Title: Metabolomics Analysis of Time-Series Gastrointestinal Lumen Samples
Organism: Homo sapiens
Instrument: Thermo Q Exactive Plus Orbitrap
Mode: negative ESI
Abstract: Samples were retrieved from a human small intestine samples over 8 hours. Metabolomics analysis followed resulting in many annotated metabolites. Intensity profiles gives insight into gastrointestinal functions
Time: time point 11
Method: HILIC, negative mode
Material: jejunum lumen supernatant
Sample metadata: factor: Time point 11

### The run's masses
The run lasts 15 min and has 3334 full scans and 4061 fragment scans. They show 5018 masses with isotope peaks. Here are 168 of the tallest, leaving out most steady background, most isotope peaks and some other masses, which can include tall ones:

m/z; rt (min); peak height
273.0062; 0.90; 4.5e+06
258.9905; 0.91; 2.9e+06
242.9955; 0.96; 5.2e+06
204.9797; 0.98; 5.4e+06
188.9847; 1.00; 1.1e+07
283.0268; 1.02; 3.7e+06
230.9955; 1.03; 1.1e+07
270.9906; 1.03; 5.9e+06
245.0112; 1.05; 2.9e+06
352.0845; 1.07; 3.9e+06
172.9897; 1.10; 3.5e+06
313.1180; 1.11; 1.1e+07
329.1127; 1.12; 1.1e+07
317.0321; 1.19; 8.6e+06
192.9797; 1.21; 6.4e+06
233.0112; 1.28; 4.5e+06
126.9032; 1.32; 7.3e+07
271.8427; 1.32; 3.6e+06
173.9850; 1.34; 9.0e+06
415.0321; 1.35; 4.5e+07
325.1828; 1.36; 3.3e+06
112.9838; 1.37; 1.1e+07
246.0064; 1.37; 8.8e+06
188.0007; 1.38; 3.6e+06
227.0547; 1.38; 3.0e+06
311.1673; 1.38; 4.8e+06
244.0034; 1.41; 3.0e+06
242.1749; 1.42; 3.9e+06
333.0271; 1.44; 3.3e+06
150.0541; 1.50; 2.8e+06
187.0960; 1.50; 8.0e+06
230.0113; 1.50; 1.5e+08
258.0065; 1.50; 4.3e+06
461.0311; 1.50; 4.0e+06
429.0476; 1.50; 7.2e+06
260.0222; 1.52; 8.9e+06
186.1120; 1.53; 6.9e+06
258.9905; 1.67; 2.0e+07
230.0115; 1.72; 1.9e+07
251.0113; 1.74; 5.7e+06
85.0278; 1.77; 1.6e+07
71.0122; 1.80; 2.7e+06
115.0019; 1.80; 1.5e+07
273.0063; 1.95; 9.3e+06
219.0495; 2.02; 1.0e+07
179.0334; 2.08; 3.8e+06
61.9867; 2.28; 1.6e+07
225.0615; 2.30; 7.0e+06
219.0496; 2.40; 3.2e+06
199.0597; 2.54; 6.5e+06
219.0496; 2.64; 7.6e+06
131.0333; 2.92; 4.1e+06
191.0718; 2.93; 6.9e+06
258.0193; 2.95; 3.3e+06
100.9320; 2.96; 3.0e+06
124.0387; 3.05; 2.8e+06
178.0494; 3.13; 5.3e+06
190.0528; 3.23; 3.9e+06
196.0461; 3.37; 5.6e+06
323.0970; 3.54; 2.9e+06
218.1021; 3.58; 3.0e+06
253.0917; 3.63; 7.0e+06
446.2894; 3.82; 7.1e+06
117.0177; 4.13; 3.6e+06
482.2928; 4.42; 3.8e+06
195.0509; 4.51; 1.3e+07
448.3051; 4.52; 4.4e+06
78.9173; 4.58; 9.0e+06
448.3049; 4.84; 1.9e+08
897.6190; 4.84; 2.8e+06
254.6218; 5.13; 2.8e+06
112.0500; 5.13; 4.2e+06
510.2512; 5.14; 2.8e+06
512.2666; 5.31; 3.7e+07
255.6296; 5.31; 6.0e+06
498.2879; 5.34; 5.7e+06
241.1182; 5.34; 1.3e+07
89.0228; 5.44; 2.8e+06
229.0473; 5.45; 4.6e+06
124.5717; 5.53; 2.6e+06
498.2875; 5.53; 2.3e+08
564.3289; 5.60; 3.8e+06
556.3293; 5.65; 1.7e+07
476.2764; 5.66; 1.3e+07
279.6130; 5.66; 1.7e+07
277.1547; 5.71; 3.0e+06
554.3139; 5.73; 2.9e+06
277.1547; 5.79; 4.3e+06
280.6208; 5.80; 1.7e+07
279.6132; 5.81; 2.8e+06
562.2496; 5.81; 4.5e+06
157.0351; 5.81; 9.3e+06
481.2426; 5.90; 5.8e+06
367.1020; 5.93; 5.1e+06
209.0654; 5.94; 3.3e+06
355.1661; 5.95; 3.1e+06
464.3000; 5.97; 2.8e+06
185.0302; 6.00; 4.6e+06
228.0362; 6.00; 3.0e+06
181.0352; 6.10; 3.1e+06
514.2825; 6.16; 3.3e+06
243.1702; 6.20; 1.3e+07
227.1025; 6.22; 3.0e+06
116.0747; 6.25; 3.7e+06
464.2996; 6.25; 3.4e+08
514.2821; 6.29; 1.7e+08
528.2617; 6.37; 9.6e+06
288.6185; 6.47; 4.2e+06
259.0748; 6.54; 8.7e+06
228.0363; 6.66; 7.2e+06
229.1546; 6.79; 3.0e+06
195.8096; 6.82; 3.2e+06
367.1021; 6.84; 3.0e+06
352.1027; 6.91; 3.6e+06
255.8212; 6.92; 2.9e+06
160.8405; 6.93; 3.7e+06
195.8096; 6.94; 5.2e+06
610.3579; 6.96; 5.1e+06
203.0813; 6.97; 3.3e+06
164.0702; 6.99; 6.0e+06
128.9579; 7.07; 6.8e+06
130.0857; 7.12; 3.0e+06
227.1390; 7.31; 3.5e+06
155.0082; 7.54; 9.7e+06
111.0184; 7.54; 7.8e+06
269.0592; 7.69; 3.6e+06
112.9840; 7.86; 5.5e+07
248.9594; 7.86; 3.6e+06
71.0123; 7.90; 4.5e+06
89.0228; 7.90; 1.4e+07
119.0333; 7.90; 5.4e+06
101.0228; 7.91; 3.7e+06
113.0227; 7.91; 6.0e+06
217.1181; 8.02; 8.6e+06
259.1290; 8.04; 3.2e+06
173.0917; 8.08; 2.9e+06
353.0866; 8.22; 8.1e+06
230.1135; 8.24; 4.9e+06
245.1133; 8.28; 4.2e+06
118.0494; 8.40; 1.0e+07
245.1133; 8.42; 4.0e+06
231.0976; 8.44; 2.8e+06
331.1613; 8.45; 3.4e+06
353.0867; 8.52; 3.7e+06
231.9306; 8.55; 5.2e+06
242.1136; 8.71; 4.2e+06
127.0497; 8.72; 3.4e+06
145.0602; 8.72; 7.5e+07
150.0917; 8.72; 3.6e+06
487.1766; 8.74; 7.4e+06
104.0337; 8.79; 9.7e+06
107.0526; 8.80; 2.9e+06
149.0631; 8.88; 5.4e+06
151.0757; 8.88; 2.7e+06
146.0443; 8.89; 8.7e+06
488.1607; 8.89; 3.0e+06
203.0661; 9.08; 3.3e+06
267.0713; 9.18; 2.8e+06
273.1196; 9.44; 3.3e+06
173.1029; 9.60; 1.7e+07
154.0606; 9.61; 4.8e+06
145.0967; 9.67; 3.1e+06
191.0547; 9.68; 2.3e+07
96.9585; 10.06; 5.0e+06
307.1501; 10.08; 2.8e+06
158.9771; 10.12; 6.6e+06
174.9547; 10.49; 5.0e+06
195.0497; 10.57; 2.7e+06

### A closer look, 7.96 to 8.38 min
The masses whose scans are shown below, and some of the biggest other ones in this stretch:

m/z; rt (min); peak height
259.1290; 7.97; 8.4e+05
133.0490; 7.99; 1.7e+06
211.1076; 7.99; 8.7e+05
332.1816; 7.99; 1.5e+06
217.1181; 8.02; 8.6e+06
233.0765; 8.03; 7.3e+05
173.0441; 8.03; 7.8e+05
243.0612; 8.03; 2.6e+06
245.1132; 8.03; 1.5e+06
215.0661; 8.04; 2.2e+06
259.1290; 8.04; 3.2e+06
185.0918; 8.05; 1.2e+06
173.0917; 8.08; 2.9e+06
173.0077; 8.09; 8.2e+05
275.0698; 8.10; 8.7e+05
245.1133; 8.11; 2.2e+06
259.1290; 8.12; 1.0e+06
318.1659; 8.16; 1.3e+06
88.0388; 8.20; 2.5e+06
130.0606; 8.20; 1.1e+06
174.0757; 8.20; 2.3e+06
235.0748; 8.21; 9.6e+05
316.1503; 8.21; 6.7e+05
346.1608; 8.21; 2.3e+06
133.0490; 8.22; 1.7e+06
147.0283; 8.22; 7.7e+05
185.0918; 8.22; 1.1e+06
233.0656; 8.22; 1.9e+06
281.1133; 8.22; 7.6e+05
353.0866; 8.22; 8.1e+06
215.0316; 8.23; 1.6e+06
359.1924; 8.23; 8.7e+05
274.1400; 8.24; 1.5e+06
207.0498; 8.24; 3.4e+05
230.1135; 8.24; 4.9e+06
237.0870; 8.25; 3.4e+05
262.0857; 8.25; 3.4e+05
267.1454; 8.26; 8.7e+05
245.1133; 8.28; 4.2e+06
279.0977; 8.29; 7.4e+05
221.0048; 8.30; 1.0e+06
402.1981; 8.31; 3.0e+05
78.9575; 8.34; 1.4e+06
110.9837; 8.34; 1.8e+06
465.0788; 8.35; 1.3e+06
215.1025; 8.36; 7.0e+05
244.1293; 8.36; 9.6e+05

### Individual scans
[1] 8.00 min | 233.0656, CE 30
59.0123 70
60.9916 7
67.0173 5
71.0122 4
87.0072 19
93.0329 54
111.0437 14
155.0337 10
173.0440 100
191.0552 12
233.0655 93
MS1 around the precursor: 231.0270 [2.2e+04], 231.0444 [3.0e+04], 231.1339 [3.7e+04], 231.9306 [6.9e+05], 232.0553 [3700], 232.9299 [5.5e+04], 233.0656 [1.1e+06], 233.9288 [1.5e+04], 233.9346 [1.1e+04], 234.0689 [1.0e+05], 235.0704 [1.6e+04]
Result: The ion is C9H13O7-.
Annotated peaks: m/z 233.0655 C9H13O7- (precursor); m/z 191.0552 C7H11O6-; m/z 173.0440 C7H9O5-; m/z 155.0337 C7H7O4-; m/z 111.0437 C6H7O2-; m/z 93.0329 C6H5O-; m/z 87.0072 C3H3O3-; m/z 71.0122 C3H3O2-; m/z 67.0173 C4H3O-; m/z 60.9916 CHO3-; m/z 59.0123 C2H3O2-

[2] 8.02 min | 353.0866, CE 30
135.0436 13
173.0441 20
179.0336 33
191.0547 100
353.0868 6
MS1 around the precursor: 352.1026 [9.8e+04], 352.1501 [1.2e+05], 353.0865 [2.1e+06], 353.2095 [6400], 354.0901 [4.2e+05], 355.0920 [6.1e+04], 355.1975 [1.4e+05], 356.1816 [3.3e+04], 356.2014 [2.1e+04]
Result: [M-H]-, C16H18O9, O=C(C=Cc1ccc(O)c(O)c1)OC1CC(O)(C(=O)O)CC(O)C1O, Chlorogenic Acid [level 2] Alternative with the same formula: Cryptochlorogenic acid (O=C(C=Cc1ccc(O)c(O)c1)OC1C(O)CC(O)(C(=O)O)CC1O).
Annotated peaks: m/z 353.0868 C16H17O9- (precursor); m/z 191.0547 C7H11O6-; m/z 179.0336 C9H7O4-; m/z 173.0441 C7H9O5-; m/z 135.0436 C8H7O2-

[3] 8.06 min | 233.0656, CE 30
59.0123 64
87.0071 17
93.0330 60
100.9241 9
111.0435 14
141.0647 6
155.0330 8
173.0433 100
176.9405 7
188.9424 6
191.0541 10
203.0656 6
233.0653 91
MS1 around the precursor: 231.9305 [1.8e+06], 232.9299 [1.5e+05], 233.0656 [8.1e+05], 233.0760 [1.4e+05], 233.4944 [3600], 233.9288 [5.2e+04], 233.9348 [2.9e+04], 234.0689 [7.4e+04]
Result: The ion is C9H13O7-.
Annotated peaks: m/z 233.0653 C9H13O7- (precursor); m/z 191.0541 C7H11O6-; m/z 173.0433 C7H9O5-; m/z 155.0330 C7H7O4-; m/z 111.0435 C6H7O2-; m/z 93.0330 C6H5O-; m/z 87.0071 C3H3O3-; m/z 59.0123 C2H3O2-

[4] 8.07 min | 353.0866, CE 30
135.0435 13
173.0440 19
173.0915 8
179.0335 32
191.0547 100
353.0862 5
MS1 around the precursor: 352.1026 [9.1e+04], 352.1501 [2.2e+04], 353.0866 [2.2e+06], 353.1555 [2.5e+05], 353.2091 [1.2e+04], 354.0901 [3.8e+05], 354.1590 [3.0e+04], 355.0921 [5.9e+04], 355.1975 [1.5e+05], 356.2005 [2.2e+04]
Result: Level 2: Chlorogenic Acid | C16H18O9 | [M-H]- | O=C(C=Cc1ccc(O)c(O)c1)OC1CC(O)(C(=O)O)CC(O)C1O The spectrum does not separate it from Cryptochlorogenic acid (O=C(C=Cc1ccc(O)c(O)c1)OC1C(O)CC(O)(C(=O)O)CC1O).
Annotated peaks: m/z 353.0862 C16H17O9- (precursor); m/z 191.0547 C7H11O6-; m/z 179.0335 C9H7O4-; m/z 173.0440 C7H9O5-; m/z 135.0435 C8H7O2-

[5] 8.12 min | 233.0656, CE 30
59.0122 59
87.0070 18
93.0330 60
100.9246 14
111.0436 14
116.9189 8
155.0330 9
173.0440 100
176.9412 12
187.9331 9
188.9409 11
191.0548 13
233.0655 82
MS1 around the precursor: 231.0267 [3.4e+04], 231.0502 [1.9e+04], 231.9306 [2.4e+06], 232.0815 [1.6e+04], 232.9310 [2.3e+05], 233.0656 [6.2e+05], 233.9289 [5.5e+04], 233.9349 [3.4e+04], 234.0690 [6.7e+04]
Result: The ion is C9H13O7-. Likely class: Organooxygen compounds.
Annotated peaks: m/z 233.0655 C9H13O7- (precursor); m/z 191.0548 C7H11O6-; m/z 173.0440 C7H9O5-; m/z 155.0330 C7H7O4-; m/z 111.0436 C6H7O2-; m/z 93.0330 C6H5O-; m/z 87.0070 C3H3O3-; m/z 59.0122 C2H3O2-

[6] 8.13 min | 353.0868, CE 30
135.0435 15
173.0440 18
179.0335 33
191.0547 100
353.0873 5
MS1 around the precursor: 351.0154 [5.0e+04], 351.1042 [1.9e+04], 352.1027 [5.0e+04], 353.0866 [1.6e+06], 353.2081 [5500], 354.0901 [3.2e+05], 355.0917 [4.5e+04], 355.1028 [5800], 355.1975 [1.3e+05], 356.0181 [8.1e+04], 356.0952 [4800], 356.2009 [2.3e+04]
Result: [M-H]-, C16H18O9, OC1CC(O)(C(=O)O)CC(OC(=O)C=Cc2ccc(O)c(O)c2)C1O, Chlorogenic Acid [level 2].
Annotated peaks: m/z 353.0873 C16H17O9- (precursor); m/z 191.0547 C7H11O6- quinate; m/z 179.0335 C9H7O4- caffeate; m/z 173.0440 C7H9O5-; m/z 135.0435 C8H7O2-

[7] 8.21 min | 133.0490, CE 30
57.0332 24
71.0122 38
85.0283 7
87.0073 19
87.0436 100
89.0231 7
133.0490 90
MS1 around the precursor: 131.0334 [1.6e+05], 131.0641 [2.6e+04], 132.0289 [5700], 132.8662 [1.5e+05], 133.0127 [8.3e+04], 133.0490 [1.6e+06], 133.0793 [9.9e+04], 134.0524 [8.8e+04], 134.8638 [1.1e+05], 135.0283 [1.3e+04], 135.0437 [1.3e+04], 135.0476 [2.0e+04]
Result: The ion is C5H9O4-.
Annotated peaks: m/z 133.0490 C5H9O4- (precursor); m/z 89.0231 C3H5O3-; m/z 87.0436 C4H7O2-; m/z 87.0073 C3H3O3-; m/z 85.0283 C4H5O2-; m/z 71.0122 C3H3O2-; m/z 57.0332 C3H5O-

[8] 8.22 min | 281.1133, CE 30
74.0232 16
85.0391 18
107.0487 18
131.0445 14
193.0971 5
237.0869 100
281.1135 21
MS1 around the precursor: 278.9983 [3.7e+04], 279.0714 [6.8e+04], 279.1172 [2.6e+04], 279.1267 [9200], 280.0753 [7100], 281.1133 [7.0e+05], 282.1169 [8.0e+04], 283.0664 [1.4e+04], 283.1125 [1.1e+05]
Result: The ion is C13H17N2O5-.
Annotated peaks: m/z 281.1135 C13H17N2O5- (precursor); m/z 237.0869 C11H13N2O4-; m/z 193.0971 C10H13N2O2-; m/z 131.0445 C4H7N2O3-; m/z 107.0487 C7H7O-; m/z 85.0391 C3H5N2O-; m/z 74.0232 C2H4NO2-

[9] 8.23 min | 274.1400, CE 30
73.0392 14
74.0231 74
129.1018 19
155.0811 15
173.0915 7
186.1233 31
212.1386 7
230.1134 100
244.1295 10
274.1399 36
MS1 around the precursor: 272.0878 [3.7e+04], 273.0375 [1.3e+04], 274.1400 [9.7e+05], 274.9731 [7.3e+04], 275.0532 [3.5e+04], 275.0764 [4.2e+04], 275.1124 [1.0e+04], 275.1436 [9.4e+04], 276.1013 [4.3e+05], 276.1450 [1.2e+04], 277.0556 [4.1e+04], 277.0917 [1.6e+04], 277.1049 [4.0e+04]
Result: C11H20N3O5-; most likely C11H21N3O5 as [M-H]-. No structure assigned.
Ranked candidates for C11H21N3O5 [M-H]-: Gly-Val-Thr, CC(C)C(NC(=O)CN)C(=O)NC(C(=O)O)C(C)O, p=0.50; none of these, p=0.50
Annotated peaks: m/z 274.1399 C11H20N3O5- (precursor); m/z 244.1295 C10H18N3O4-; m/z 230.1134 C9H16N3O4-; m/z 212.1386 C10H18N3O2-; m/z 186.1233 C8H16N3O2-; m/z 173.0915 C7H13N2O3-; m/z 155.0811 C7H11N2O2-; m/z 129.1018 C6H13N2O-; m/z 74.0231 C2H4NO2-; m/z 73.0392 C2H5N2O-

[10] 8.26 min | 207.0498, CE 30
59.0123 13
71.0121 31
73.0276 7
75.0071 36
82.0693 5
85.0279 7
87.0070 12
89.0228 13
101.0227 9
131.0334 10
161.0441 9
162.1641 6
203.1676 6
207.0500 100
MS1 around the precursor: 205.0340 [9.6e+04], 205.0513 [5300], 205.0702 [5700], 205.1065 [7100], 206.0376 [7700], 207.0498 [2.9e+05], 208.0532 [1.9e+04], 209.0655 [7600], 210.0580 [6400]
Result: The ion is C7H11O7-.
Annotated peaks: m/z 207.0500 C7H11O7- (precursor); m/z 161.0441 C6H9O5-; m/z 131.0334 C5H7O4-; m/z 101.0227 C4H5O3-; m/z 89.0228 C3H5O3-; m/z 87.0070 C3H3O3-; m/z 85.0279 C4H5O2-; m/z 75.0071 C2H3O3-; m/z 73.0276 C3H5O2-; m/z 71.0121 C3H3O2-; m/z 59.0123 C2H3O2-

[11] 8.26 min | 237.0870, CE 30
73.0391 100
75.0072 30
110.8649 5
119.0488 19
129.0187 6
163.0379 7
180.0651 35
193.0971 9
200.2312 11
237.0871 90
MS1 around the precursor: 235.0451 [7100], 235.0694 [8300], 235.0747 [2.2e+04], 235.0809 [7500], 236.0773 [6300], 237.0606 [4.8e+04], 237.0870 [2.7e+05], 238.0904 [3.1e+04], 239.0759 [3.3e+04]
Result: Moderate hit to Gly-Tyr, NCC(O)=NC(Cc1ccc(O)cc1)C(=O)O; C11H14N2O4 as [M-H]-. The formula is firmer than the structure.
Annotated peaks: m/z 237.0871 C11H13N2O4- (precursor); m/z 193.0971 C10H13N2O2-; m/z 180.0651 C9H10NO3-; m/z 163.0379 C9H7O3-; m/z 119.0488 C8H7O-; m/z 73.0391 C2H5N2O-

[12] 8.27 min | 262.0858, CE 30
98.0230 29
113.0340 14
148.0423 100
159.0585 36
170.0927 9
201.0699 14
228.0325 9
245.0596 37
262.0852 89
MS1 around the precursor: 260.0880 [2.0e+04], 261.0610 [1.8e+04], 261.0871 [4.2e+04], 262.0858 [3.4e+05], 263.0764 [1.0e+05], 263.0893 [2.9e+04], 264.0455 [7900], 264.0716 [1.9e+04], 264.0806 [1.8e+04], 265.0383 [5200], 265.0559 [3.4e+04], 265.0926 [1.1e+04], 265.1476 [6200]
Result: C9H16N3O4S-; most likely C9H17N3O4S as [M-H]-. No structure assigned.
Ranked candidates for C9H17N3O4S [M-H]-: Asn-Met, CSCCC(NC(=O)C(N)CC(N)=O)C(=O)O, p=0.43; none of these, p=0.57
Annotated peaks: m/z 262.0852 C9H16N3O4S- (precursor); m/z 245.0596 C9H13N2O4S-; m/z 201.0699 C8H13N2O2S-; m/z 170.0927 C7H12N3O2-; m/z 159.0585 C6H11N2OS-; m/z 148.0423 C5H10NO2S-; m/z 113.0340 C4H5N2O2-; m/z 98.0230 C4H4NO2-

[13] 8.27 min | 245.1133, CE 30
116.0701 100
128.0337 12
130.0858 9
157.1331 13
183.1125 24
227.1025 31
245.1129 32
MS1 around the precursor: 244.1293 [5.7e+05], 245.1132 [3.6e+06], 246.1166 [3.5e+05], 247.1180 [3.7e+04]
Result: Formula C10H18N2O5, ion [M-H]-. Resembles Val-Glu (CC(C)C(N)C(=O)NC(CCC(=O)O)C(=O)O) but not peak for peak; possibly an isomer.
Annotated peaks: m/z 245.1129 C10H17N2O5- (precursor); m/z 227.1025 C10H15N2O4-; m/z 183.1125 C9H15N2O2-; m/z 157.1331 C8H17N2O-; m/z 128.0337 C5H6NO3-; m/z 116.0701 C5H10NO2-

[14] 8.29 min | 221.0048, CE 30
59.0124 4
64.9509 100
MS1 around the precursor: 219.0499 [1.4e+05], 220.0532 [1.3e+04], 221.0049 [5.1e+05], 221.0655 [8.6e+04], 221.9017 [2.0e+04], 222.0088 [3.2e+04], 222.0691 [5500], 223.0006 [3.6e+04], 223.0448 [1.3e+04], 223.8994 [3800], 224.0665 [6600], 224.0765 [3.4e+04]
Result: Reads as inorganic or metal-containing ion.

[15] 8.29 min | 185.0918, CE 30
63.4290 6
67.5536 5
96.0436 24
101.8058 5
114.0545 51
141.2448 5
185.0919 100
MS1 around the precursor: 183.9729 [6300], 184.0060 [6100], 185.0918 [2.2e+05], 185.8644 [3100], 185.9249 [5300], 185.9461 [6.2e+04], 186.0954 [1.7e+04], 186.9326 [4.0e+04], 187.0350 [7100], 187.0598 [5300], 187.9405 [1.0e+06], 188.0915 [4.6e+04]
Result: The ion is C8H13N2O3-.
Annotated peaks: m/z 185.0919 C8H13N2O3- (precursor); m/z 114.0545 C5H8NO2-; m/z 96.0436 C5H6NO-

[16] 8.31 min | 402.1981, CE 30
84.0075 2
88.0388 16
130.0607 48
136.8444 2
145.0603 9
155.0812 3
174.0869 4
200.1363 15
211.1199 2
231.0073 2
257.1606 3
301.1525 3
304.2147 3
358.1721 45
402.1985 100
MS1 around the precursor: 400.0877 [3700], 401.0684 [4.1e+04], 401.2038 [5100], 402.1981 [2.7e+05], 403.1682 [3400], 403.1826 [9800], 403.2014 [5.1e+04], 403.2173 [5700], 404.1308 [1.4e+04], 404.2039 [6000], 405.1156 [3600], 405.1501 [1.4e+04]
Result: By mass alone: 88.0388 C3H6NO2-, 84.0075 C3H2NO2-.

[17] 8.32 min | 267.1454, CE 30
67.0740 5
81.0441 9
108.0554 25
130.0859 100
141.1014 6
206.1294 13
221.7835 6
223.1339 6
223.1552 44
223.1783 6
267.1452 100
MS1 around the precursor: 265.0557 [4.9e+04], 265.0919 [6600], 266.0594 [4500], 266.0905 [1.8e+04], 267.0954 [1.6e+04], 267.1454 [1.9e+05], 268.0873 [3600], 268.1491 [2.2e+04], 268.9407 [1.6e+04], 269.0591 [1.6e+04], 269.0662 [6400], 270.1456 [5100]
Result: C12H19N4O3-; most likely C12H20N4O3 as [M-H]-. No structure assigned. Likely class: Carboxylic acids and derivatives.
Ranked candidates for C12H20N4O3 [M-H]-: Histidinyl-Leucine, CC(C)CC(NC(=O)C(N)Cc1c[nH]cn1)C(=O)O, p=0.11; Histidinyl-Isoleucine, CCC(C)C(NC(=O)C(N)Cc1c[nH]cn1)C(=O)O, p=0.08; none of these, p=0.81
Annotated peaks: m/z 267.1452 C12H19N4O3- (precursor); m/z 223.1552 C11H19N4O-; m/z 206.1294 C11H16N3O-; m/z 141.1014 C7H13N2O-; m/z 130.0859 C6H12NO2-; m/z 108.0554 C5H6N3-; m/z 81.0441 C4H5N2-

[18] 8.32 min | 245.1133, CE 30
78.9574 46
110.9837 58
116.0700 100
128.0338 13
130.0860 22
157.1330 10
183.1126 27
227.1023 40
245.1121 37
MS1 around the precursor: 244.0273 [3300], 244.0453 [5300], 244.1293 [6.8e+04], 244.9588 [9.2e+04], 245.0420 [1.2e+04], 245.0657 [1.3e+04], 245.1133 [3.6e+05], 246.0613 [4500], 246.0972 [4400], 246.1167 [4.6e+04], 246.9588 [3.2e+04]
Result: [M-H]- of C10H18N2O5; probably Val-Glu, CC(C)C(N)C(=O)NC(CCC(=O)O)C(=O)O or a near isomer.
Annotated peaks: m/z 245.1121 C10H17N2O5- (precursor); m/z 227.1023 C10H15N2O4-; m/z 183.1126 C9H15N2O2-; m/z 157.1330 C8H17N2O-; m/z 130.0860 C6H12NO2-; m/z 128.0338 C5H6NO3-; m/z 116.0700 C5H10NO2-

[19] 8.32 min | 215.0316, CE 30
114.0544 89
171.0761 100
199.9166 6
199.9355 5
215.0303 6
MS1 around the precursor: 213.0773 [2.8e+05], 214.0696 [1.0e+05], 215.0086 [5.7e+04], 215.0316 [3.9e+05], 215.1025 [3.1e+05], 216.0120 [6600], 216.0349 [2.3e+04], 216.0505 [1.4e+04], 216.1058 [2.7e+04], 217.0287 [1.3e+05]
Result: Ion formula probably C5H12O7P-.

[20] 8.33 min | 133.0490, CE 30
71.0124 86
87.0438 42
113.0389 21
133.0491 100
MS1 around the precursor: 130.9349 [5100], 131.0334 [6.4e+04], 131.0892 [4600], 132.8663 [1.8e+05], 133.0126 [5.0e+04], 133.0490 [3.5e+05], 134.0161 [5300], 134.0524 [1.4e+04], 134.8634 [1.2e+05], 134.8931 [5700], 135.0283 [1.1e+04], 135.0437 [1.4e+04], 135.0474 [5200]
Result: Ion formula probably C5H9O4-.
Annotated peaks: m/z 133.0491 C5H9O4- (precursor); m/z 87.0438 C4H7O2-; m/z 71.0124 C3H3O2-

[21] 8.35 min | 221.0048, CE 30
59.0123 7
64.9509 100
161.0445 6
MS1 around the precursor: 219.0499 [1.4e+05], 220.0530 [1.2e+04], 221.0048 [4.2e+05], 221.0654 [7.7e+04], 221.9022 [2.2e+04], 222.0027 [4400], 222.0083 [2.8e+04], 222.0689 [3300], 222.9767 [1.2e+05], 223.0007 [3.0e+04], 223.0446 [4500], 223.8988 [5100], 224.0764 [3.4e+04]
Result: Reads as inorganic or metal-containing ion.

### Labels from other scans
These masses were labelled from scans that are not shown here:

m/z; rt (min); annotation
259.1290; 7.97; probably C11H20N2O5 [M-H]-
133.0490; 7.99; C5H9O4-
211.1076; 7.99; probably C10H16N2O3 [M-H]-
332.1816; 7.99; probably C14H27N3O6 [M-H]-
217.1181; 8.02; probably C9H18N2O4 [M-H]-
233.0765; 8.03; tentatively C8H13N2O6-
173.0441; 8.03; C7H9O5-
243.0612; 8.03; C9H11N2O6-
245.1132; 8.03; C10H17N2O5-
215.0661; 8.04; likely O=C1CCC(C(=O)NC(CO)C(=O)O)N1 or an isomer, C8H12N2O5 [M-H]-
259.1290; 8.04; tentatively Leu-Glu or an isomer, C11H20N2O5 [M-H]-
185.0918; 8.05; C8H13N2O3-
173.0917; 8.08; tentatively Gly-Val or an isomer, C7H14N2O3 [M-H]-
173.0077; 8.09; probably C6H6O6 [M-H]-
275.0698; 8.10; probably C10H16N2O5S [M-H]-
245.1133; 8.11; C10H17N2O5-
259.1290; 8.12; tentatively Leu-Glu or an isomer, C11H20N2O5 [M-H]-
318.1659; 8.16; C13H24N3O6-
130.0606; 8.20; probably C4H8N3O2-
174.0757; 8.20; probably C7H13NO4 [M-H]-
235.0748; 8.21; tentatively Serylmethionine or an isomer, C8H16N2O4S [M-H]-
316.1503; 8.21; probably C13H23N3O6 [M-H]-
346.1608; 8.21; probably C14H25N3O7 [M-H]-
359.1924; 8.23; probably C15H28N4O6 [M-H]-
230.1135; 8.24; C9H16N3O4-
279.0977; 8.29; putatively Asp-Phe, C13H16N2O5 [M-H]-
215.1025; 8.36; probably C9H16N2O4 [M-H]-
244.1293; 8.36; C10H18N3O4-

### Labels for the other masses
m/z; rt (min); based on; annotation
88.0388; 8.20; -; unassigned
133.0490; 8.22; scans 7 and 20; C5H9O4-
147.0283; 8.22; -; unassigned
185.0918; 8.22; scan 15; C8H13N2O3-
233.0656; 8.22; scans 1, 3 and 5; C9H13O7-
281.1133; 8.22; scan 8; C13H17N2O5-
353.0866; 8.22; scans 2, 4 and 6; putatively Chlorogenic Acid or an isomer, C16H18O9 [M-H]-
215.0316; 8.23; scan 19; tentatively C5H12O7P-
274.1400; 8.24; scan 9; probably C11H21N3O5 [M-H]-
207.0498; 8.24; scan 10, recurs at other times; C7H11O7- (perhaps background, or a peak's tail)
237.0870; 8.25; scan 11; tentatively Gly-Tyr or an isomer, C11H14N2O4 [M-H]-
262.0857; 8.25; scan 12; probably C9H17N3O4S [M-H]-
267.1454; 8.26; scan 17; probably C12H20N4O3 [M-H]-
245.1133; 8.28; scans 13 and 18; likely Val-Glu or an isomer, C10H18N2O5 [M-H]-
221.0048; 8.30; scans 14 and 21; probably an inorganic or metal-containing ion
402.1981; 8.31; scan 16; unassigned
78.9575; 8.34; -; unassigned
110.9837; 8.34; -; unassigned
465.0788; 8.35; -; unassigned